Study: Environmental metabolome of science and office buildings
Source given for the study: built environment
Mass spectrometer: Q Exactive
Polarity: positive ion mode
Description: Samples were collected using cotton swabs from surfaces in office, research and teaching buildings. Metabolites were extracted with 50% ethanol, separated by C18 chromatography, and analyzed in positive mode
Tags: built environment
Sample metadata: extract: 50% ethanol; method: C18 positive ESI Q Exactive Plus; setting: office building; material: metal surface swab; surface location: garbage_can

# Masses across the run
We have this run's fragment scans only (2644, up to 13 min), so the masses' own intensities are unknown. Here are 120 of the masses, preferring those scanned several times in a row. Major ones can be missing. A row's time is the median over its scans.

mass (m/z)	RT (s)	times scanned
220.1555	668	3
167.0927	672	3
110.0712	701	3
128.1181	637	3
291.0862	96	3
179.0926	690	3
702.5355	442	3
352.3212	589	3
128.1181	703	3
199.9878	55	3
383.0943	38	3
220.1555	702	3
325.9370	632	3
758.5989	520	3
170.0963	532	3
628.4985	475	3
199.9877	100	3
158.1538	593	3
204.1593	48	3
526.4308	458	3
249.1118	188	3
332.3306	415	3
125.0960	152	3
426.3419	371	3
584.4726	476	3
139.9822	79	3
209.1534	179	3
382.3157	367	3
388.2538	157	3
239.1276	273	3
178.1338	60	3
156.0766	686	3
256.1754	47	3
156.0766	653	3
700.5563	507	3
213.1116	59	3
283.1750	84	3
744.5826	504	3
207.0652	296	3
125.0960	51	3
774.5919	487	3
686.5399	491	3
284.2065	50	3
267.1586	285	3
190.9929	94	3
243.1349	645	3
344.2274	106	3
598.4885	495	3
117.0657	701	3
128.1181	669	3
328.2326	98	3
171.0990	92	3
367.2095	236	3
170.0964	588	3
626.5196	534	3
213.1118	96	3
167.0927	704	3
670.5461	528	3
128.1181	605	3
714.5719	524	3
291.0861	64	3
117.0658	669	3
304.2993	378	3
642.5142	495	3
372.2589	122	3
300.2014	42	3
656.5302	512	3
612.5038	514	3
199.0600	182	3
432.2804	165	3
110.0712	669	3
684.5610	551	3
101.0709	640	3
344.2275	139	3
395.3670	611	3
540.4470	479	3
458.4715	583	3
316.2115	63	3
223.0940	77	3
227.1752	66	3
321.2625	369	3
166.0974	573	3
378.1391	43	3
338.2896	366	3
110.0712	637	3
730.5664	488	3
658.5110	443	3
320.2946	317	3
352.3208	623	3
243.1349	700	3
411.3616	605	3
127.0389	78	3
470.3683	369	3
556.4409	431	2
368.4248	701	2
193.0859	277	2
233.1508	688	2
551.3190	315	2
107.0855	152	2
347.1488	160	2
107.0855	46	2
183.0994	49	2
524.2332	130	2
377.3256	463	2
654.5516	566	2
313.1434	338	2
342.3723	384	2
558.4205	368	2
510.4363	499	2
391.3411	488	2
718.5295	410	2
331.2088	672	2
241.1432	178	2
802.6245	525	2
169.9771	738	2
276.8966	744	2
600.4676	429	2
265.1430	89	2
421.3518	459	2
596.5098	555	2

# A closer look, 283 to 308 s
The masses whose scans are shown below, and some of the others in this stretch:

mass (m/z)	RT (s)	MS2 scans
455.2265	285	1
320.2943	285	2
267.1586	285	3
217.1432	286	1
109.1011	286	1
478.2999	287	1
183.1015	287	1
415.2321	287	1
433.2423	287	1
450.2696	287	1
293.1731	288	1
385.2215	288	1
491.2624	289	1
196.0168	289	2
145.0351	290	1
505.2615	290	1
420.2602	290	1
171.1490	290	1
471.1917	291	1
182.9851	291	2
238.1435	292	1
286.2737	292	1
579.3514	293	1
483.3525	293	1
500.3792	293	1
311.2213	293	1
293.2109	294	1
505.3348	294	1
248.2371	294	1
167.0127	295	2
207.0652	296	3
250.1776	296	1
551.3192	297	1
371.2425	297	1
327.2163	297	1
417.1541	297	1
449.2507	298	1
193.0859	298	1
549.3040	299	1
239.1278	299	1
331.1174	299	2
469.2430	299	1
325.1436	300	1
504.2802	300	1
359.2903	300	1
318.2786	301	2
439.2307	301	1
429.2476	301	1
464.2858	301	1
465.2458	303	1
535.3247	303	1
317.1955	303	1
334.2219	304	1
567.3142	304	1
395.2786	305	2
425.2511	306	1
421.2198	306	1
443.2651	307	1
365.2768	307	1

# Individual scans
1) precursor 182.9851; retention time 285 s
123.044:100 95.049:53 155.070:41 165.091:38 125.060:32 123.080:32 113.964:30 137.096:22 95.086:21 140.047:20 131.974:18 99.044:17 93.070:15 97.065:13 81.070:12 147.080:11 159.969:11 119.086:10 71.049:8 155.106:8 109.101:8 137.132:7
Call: Reads as iron adduct ion (FeC5H7N2O2+). A better scan would help confirm this. Confidence 0.86.

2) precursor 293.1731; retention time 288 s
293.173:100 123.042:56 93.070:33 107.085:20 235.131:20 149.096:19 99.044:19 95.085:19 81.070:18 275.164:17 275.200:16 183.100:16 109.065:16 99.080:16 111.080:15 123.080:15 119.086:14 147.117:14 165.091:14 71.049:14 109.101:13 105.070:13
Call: Fragments with one fitting formula: 149.096 C10H13O+, 147.117 C11H15+, 123.080 C8H11O+, 119.086 C9H11+, 111.080 C7H11O+, 109.101 C8H13+, 109.065 C7H9O+, 107.085 C8H11+, 105.070 C8H9+, 99.080 C6H11O+, 99.044 C5H7O2+, 95.085 C7H11+, 93.070 C7H9+, 81.070 C6H9+, 71.049 C4H7O+.

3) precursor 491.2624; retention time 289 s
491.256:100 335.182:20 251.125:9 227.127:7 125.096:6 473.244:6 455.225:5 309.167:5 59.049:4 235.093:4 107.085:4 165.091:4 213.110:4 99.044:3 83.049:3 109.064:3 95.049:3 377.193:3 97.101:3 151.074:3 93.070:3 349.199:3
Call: Fragments with one fitting formula: 125.096 C8H13O+, 109.064 C7H9O+, 107.085 C8H11+, 99.044 C5H7O2+, 97.101 C7H13+, 95.049 C6H7O+, 93.070 C7H9+, 83.049 C5H7O+, 59.049 C3H7O+.

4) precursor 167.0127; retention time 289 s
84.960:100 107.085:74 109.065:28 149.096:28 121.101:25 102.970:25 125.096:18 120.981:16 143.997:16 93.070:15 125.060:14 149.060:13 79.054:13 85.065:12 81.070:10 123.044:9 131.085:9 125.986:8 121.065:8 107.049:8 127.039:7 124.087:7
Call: Reads as calcium adduct ion (CaC5H7N2O2+). Confidence 0.54.

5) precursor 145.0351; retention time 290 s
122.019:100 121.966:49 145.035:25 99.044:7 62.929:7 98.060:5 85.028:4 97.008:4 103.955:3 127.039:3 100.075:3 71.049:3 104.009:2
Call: Fragments with one fitting formula: 99.044 C5H7O2+.

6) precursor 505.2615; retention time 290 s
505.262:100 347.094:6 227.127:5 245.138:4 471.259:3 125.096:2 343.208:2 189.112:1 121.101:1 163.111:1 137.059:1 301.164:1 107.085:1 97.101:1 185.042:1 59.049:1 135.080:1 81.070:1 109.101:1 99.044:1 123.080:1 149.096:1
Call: C22H42NaO11+; most likely C22H42O11 as [M+Na]+. No structure assigned. This ion alone may not settle the call. Confidence 0.80.
Peaks:
  59.049 = C3H7O+
  81.070 = C6H9+
  97.101 = C7H13+
  99.044 = C5H7O2+
  107.085 = C8H11+
  109.101 = C8H13+
  121.101 = C9H13+
  123.080 = C8H11O+
  125.096 = C8H13O+
  135.080 = C9H11O+
  137.059 = C8H9O2+
  149.096 = C10H13O+
  163.111 = C11H15O+
  185.042 = C6H10NaO5+
  189.112 = C9H17O4+
  227.127 = C12H19O4+
  245.138 = C12H21O5+
  301.164 = C15H25O6+
  343.208 = C16H32NaO6+
  347.094 = C12H20NaO10+
  505.262 = precursor

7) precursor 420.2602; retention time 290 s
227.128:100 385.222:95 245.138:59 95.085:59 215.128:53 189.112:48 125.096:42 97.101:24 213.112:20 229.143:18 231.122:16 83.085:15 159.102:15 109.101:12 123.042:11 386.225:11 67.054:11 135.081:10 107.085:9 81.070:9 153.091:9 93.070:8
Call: Tentative composition C20H38NO8+.
Peaks:
  67.054 = C5H7+
  81.070 = C6H9+
  83.085 = C6H11+
  93.070 = C7H9+
  95.085 = C7H11+
  97.101 = C7H13+
  107.085 = C8H11+
  109.101 = C8H13+
  125.096 = C8H13O+
  135.081 = C9H11O+
  153.091 = C9H13O2+
  159.102 = C8H15O3+
  189.112 = C9H17O4+
  213.112 = C11H17O4+
  215.128 = C11H19O4+
  227.128 = C12H19O4+
  229.143 = C12H21O4+
  231.122 = C11H19O5+
  245.138 = C12H21O5+
  385.222 = C20H33O7+

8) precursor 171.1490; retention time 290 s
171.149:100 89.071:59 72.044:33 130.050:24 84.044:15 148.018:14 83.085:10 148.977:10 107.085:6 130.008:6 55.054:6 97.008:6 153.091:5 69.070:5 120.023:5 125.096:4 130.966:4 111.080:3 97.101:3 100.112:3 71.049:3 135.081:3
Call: C9H19N2O+; most likely C9H18N2O as [M+H]+. No structure assigned. Confidence 0.90.
Peaks:
  55.054 = C4H7+
  69.070 = C5H9+
  71.049 = C4H7O+
  72.044 = C3H6NO+
  83.085 = C6H11+
  84.044 = C4H6NO+
  89.071 = C3H9N2O+
  97.101 = C7H13+
  100.112 = C6H14N+
  107.085 = C8H11+
  111.080 = C7H11O+
  125.096 = C8H13O+
  171.149 = precursor
Possible structures for C9H18N2O [M+H]+ (probability):
  3-Cyclohexyl-1,1-dimethylurea, CN(C)C(=O)NC1CCCCC1, p=0.14
  other, p=0.86

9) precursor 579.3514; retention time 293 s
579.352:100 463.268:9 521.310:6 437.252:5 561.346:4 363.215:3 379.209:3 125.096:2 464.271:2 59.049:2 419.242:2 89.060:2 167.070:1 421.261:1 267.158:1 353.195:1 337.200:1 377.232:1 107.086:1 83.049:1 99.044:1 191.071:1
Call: Fragments with one fitting formula: 167.070 C9H11O3+, 125.096 C8H13O+, 107.086 C8H11+, 99.044 C5H7O2+, 89.060 C4H9O2+, 83.049 C5H7O+, 59.049 C3H7O+.

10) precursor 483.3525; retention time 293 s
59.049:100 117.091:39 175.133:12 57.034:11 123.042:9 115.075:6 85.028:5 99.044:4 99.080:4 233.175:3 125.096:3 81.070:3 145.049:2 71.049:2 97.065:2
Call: C24H50O9, [M+H]+: PPG (8) or an isomer (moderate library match). C(OC(C)COC(C)COC(C)CO)C(C)OCC(C)OCC(C)OCC(C)OCC(C)O. Compound class: Organooxygen compounds.
Peaks:
  57.034 = C3H5O+
  59.049 = C3H7O+
  99.080 = C6H11O+
  115.075 = C6H11O2+
  117.091 = C6H13O2+
  175.133 = C9H19O3+
  233.175 = C12H25O4+

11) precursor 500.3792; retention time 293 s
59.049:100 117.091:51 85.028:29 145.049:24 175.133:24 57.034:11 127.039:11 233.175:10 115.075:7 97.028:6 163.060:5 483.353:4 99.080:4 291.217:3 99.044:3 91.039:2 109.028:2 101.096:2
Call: Comes out with scan 10, and the two masses fit one molecule, C24H50O9, as [M+H]+ there and [M+NH4]+ here. Tentatively PPG (8), CC(O)COC(C)COC(C)COC(C)COC(C)COC(C)COC(C)COC(C)CO (C24H50O9, [M+NH4]+). Confidence 0.69. Class: Organooxygen compounds.
Peaks:
  57.034 = C3H5O+
  59.049 = C3H7O+
  85.028 = C4H5O2+
  97.028 = C5H5O2+
  115.075 = C6H11O2+
  117.091 = C6H13O2+
  127.039 = C6H7O3+
  145.049 = C6H9O4+
  163.060 = C6H11O5+
  175.133 = C9H19O3+
  233.175 = C12H25O4+
  483.353 = C24H51O9+
Possible structures for C24H50O9 [M+NH4]+ (probability):
  PPG (8), CC(O)COC(C)COC(C)COC(C)COC(C)COC(C)COC(C)COC(C)CO, p=0.69
  CC(O)COC(C)COC(C)COC(C)COCC(C)OCC(C)OCC(C)OCC(C)O, p=0.06
  other, p=0.25

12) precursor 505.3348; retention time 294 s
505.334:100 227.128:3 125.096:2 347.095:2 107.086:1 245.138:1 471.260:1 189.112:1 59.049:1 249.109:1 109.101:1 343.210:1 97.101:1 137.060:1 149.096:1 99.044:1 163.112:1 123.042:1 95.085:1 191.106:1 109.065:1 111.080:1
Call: Elutes with scan 10, and together they fit one molecule, C24H50O9, as [M+H]+ there and [M+Na]+ here. [M+Na]+ of C24H50O9, probably PPG (8), CC(O)COC(C)COC(C)COC(C)COC(C)COC(C)COC(C)COC(C)CO. Confidence 0.80. Class: Organooxygen compounds. This ion alone may not settle the call.
Peaks:
  59.049 = C3H7O+
  95.085 = C7H11+
  97.101 = C7H13+
  99.044 = C5H7O2+
  107.086 = C8H11+
  109.065 = C7H9O+
  109.101 = C8H13+
  111.080 = C7H11O+
  125.096 = C8H13O+
  137.060 = C8H9O2+
  149.096 = C10H13O+
  163.112 = C11H15O+
  189.112 = C9H17O4+
  191.106 = C12H15O2+
  227.128 = C12H19O4+
  245.138 = C12H21O5+
  505.334 = precursor

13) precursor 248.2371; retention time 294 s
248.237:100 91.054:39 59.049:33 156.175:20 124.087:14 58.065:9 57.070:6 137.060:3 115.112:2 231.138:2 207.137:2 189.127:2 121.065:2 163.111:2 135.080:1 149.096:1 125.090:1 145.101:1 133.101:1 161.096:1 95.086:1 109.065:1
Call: [M]+ of C17H30N, probably Benzyl-dimethyl-octylammonium, CCCCCCCC[N+](C)(C)Cc1ccccc1. Confidence 0.77. Class: Benzene and substituted derivatives.
Peaks:
  57.070 = C4H9+ (*CCCC)
  58.065 = C3H8N+ dimethyliminium
  91.054 = C7H7+ benzyl/tropylium
  156.175 = C10H22N+
  248.237 = precursor
Possible structures for C17H30N [M]+ (probability):
  Benzyl-dimethyl-octylammonium, CCCCCCCC[N+](C)(C)Cc1ccccc1, p=0.77
  other, p=0.23

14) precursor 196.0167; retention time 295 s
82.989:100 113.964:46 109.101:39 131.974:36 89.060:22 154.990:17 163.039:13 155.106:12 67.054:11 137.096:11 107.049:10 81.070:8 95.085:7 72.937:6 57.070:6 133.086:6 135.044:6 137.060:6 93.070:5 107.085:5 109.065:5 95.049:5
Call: Reads as iron adduct ion (FeC6H10N3O+). A better scan would help confirm this. Confidence 0.72.

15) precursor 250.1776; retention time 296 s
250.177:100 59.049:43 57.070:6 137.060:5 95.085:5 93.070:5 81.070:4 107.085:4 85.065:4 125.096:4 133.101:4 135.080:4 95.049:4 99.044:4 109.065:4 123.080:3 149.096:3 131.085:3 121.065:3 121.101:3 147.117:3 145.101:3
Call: Tentatively 13-aminotridec-8-enoic acid, NCCCCC=CCCCCCCC(=O)O or a related isomer (C13H25NO2, [M+Na]+). Confidence 0.60. Class: Fatty Acyls. This ion alone may not settle the call.
Peaks:
  57.070 = C4H9+
  59.049 = C3H7O+
  81.070 = C6H9+
  85.065 = C5H9O+
  93.070 = C7H9+
  95.049 = C6H7O+
  95.085 = C7H11+
  99.044 = C5H7O2+
  107.085 = C8H11+
  109.065 = C7H9O+
  121.065 = C8H9O+
  121.101 = C9H13+
  123.080 = C8H11O+
  125.096 = C8H13O+
  131.085 = C10H11+
  133.101 = C10H13+
  135.080 = C9H11O+
  145.101 = C11H13+
  147.117 = C11H15+
  149.096 = C10H13O+
  250.177 = precursor

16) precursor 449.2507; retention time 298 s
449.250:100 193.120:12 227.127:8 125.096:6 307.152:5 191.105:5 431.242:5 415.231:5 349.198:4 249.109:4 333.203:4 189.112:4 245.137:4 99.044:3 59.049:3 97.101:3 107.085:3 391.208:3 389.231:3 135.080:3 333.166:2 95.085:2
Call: C23H38NaO7+; most likely C23H38O7 as [M+Na]+. No structure assigned. Confidence 0.77.
Peaks:
  59.049 = C3H7O+
  95.085 = C7H11+
  97.101 = C7H13+
  99.044 = C5H7O2+
  107.085 = C8H11+
  125.096 = C8H13O+
  135.080 = C9H11O+
  189.112 = C9H17O4+
  191.105 = C10H16NaO2+
  193.120 = C10H18NaO2+
  227.127 = C12H19O4+
  245.137 = C12H21O5+
  249.109 = C12H18NaO4+
  333.203 = C18H30NaO4+
  349.198 = C18H30NaO5+
  389.231 = C21H34NaO5+
  391.208 = C20H32NaO6+
  449.250 = precursor

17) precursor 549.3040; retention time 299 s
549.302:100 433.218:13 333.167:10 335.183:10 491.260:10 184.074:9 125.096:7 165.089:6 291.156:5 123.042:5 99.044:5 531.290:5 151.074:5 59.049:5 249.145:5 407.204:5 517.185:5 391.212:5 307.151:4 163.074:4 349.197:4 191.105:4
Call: Fragments with one fitting formula: 125.096 C8H13O+, 99.044 C5H7O2+, 59.049 C3H7O+.

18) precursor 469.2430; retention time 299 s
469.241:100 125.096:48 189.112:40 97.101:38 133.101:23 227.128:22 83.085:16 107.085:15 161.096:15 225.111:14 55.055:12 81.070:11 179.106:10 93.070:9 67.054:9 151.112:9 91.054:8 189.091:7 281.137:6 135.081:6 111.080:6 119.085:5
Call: Tentative composition C24H37O9+. Confidence 0.57.
Peaks:
  55.055 = C4H7+
  67.054 = C5H7+
  81.070 = C6H9+
  83.085 = C6H11+
  91.054 = C7H7+
  93.070 = C7H9+
  97.101 = C7H13+
  107.085 = C8H11+
  111.080 = C7H11O+
  119.085 = C9H11+
  125.096 = C8H13O+
  133.101 = C10H13+
  135.081 = C9H11O+
  151.112 = C10H15O+
  161.096 = C11H13O+
  179.106 = C11H15O2+
  189.091 = C12H13O2+
  189.112 = C9H17O4+
  225.111 = C12H17O4+
  227.128 = C12H19O4+
  469.241 = precursor

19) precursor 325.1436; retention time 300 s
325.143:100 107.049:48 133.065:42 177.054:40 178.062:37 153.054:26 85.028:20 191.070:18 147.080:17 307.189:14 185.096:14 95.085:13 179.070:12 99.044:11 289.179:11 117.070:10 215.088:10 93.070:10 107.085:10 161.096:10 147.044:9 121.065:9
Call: Ion formula C20H21O4+; adduct and structure open. A better scan would help confirm this. Confidence 0.94.
Peaks:
  85.028 = C4H5O2+
  93.070 = C7H9+
  95.085 = C7H11+
  99.044 = C5H7O2+
  107.049 = C7H7O+
  107.085 = C8H11+
  117.070 = C9H9+
  121.065 = C8H9O+
  133.065 = C9H9O+
  147.044 = C9H7O2+
  147.080 = C10H11O+
  153.054 = C8H9O3+
  161.096 = C11H13O+
  177.054 = C10H9O3+
  178.062 = C10H10O3+•
  179.070 = C10H11O3+
  185.096 = C13H13O+
  191.070 = C11H11O3+
  325.143 = precursor

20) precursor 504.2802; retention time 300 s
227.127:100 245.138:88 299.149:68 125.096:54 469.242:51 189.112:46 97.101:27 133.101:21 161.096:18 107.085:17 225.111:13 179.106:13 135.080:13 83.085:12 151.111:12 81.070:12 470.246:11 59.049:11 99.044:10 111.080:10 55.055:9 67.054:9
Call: Tentative composition C24H42NO10+.
Peaks:
  55.055 = C4H7+
  59.049 = C3H7O+
  67.054 = C5H7+
  81.070 = C6H9+
  83.085 = C6H11+
  97.101 = C7H13+
  99.044 = C5H7O2+
  107.085 = C8H11+
  111.080 = C7H11O+
  125.096 = C8H13O+
  133.101 = C10H13+
  135.080 = C9H11O+
  151.111 = C10H15O+
  161.096 = C11H13O+
  179.106 = C11H15O2+
  189.112 = C9H17O4+
  225.111 = C12H17O4+
  227.127 = C12H19O4+
  245.138 = C12H21O5+
  299.149 = C15H23O6+
  469.242 = C24H37O9+

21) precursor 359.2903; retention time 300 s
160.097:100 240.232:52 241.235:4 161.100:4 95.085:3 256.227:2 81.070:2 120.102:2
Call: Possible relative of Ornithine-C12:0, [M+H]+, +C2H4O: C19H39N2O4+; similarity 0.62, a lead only. Formula candidates: C19H39N2O4+ 0.87. If right, neutral C19H38N2O4, [M+H]+. Assuming C19H39N2O4+: fragments: 240.232 C15H30NO+, 160.097 C7H14NO3+.

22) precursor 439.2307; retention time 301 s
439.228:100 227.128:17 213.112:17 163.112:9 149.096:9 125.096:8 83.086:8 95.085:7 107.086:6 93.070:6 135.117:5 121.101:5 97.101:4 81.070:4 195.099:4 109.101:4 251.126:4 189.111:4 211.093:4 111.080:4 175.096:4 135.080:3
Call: C21H36NaO8+; most likely C21H36O8 as [M+Na]+. No structure assigned. A better scan would help confirm this. Confidence 0.91.
Peaks:
  81.070 = C6H9+
  83.086 = C6H11+
  93.070 = C7H9+
  95.085 = C7H11+
  97.101 = C7H13+
  107.086 = C8H11+
  109.101 = C8H13+
  111.080 = C7H11O+
  121.101 = C9H13+
  125.096 = C8H13O+
  135.080 = C9H11O+
  135.117 = C10H15+
  149.096 = C10H13O+
  163.112 = C11H15O+
  175.096 = C8H15O4+
  189.111 = C9H17O4+
  195.099 = C9H16NaO3+
  211.093 = C9H16NaO4+
  213.112 = C11H17O4+
  227.128 = C12H19O4+
  251.126 = C12H20NaO4+
  439.228 = precursor

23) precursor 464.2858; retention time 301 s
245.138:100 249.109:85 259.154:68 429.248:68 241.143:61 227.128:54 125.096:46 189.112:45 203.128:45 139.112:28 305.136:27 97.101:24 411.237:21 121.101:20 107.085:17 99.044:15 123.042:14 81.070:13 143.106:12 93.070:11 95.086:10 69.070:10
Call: Tentative composition C22H42NO9+.
Peaks:
  69.070 = C5H9+
  81.070 = C6H9+
  93.070 = C7H9+
  95.086 = C7H11+
  97.101 = C7H13+
  99.044 = C5H7O2+
  107.085 = C8H11+
  121.101 = C9H13+
  125.096 = C8H13O+
  139.112 = C9H15O+
  143.106 = C8H15O2+
  189.112 = C9H17O4+
  203.128 = C10H19O4+
  227.128 = C12H19O4+
  241.143 = C13H21O4+
  245.138 = C12H21O5+
  259.154 = C13H23O5+
  411.237 = C22H35O7+
  429.248 = C22H37O8+

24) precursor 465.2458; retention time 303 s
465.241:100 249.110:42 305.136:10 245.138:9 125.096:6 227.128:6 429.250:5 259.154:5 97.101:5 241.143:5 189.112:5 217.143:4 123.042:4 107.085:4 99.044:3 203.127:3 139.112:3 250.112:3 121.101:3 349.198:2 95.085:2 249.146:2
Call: Formula candidates: C23H38NaO8+ 0.20. Fragments with one fitting formula: 139.112 C9H15O+, 125.096 C8H13O+, 121.101 C9H13+, 107.085 C8H11+, 99.044 C5H7O2+, 97.101 C7H13+, 95.085 C7H11+.

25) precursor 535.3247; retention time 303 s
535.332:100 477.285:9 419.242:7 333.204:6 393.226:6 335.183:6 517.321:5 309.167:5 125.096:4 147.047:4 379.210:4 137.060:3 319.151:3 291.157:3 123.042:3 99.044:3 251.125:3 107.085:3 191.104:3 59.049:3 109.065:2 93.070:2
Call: Fragments with one fitting formula: 137.060 C8H9O2+, 125.096 C8H13O+, 109.065 C7H9O+, 107.085 C8H11+, 99.044 C5H7O2+, 93.070 C7H9+, 59.049 C3H7O+.

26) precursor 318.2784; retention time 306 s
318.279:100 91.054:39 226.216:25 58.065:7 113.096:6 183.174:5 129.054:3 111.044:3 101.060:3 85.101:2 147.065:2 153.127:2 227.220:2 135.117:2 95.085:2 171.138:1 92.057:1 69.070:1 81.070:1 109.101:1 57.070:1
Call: C21H36NO+; most likely C21H36NO as [M]+. No structure assigned. Confidence 0.84. Class: Benzene and substituted derivatives.
Peaks:
  58.065 = C3H8N+
  85.101 = C6H13+
  91.054 = C7H7+
  95.085 = C7H11+
  113.096 = C7H13O+
  135.117 = C10H15+
  153.127 = C10H17O+
  183.174 = C12H23O+
  226.216 = C14H28NO+
  318.279 = precursor
Possible structures for C21H36NO [M]+ (probability):
  CCCCCCC(=O)CCCCC[N+](C)(C)Cc1ccccc1 (in silico), p=0.18
  other, p=0.82

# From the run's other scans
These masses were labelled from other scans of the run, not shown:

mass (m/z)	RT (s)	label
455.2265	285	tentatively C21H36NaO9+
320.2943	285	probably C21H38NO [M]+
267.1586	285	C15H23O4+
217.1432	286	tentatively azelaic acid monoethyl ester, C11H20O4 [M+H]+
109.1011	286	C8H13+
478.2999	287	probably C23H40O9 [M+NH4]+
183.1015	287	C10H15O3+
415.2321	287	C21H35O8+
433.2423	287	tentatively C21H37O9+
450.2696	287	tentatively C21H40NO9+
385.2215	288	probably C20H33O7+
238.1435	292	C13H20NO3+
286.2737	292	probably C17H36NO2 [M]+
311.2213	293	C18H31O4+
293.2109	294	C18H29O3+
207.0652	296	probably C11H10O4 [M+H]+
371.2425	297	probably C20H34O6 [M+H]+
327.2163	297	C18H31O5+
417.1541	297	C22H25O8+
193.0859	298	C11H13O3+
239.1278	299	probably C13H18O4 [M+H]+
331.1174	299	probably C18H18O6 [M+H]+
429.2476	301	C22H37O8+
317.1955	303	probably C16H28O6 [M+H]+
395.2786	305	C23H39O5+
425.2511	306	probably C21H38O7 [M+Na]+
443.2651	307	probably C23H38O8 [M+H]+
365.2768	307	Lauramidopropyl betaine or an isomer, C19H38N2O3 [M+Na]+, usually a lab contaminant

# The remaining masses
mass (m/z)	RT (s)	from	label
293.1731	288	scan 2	unassigned
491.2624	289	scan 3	unassigned
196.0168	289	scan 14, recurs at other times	probably an iron adduct ion (perhaps background, or a peak's tail)
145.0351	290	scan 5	unassigned
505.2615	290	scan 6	probably C22H42O11 [M+Na]+
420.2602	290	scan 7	tentatively C20H38NO8+
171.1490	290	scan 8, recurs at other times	probably C9H18N2O [M+H]+ (perhaps background, or a peak's tail)
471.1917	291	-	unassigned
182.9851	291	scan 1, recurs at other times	probably an iron adduct ion (perhaps background, or a peak's tail)
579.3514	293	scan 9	unassigned
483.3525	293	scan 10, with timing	probably [M+H]+ of the molecule that gives 505.3348 (likely PPG (8)), usually a lab contaminant
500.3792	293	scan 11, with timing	probably [M+NH4]+ of the molecule that gives 505.3348 (likely PPG (8)), usually a lab contaminant
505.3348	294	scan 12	likely PPG (8), C24H50O9 [M+Na]+, usually a lab contaminant
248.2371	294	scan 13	likely Benzyl-dimethyl-octylammonium, C17H30N [M]+, usually a lab contaminant
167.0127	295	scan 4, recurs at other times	probably a calcium adduct ion (perhaps background, or a peak's tail)
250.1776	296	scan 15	tentatively 13-aminotridec-8-enoic acid or an isomer, C13H25NO2 [M+Na]+
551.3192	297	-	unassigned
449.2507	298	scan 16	probably C23H38O7 [M+Na]+
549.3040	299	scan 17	unassigned
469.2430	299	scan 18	tentatively C24H37O9+
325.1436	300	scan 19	probably C20H21O4+
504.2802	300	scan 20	tentatively C24H42NO10+
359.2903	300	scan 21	unassigned
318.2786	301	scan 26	probably C21H36NO [M]+
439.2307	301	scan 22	probably C21H36O8 [M+Na]+
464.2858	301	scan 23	tentatively C22H42NO9+
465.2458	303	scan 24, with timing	probably [M+Na]+ of the molecule that gives 443.2651 (C23H38O8)
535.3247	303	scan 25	unassigned
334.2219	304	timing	probably [M+NH4]+ of the molecule that gives 317.1955 (C16H28O6)
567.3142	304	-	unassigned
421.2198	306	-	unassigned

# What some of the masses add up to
- At 294 s, 3 masses probably come from one molecule, likely PPG (8) (C24H50O9), usually a lab contaminant: 505.3348 [M+Na]+, 483.3525 [M+H]+ and 500.3792 [M+NH4]+.
- At 303 s, 2 masses probably come from one molecule, C16H28O6: 317.1955 [M+H]+ and 334.2219 [M+NH4]+.
- At 307 s, 2 masses probably come from one molecule, C23H38O8: 443.2651 [M+H]+ and 465.2458 [M+Na]+.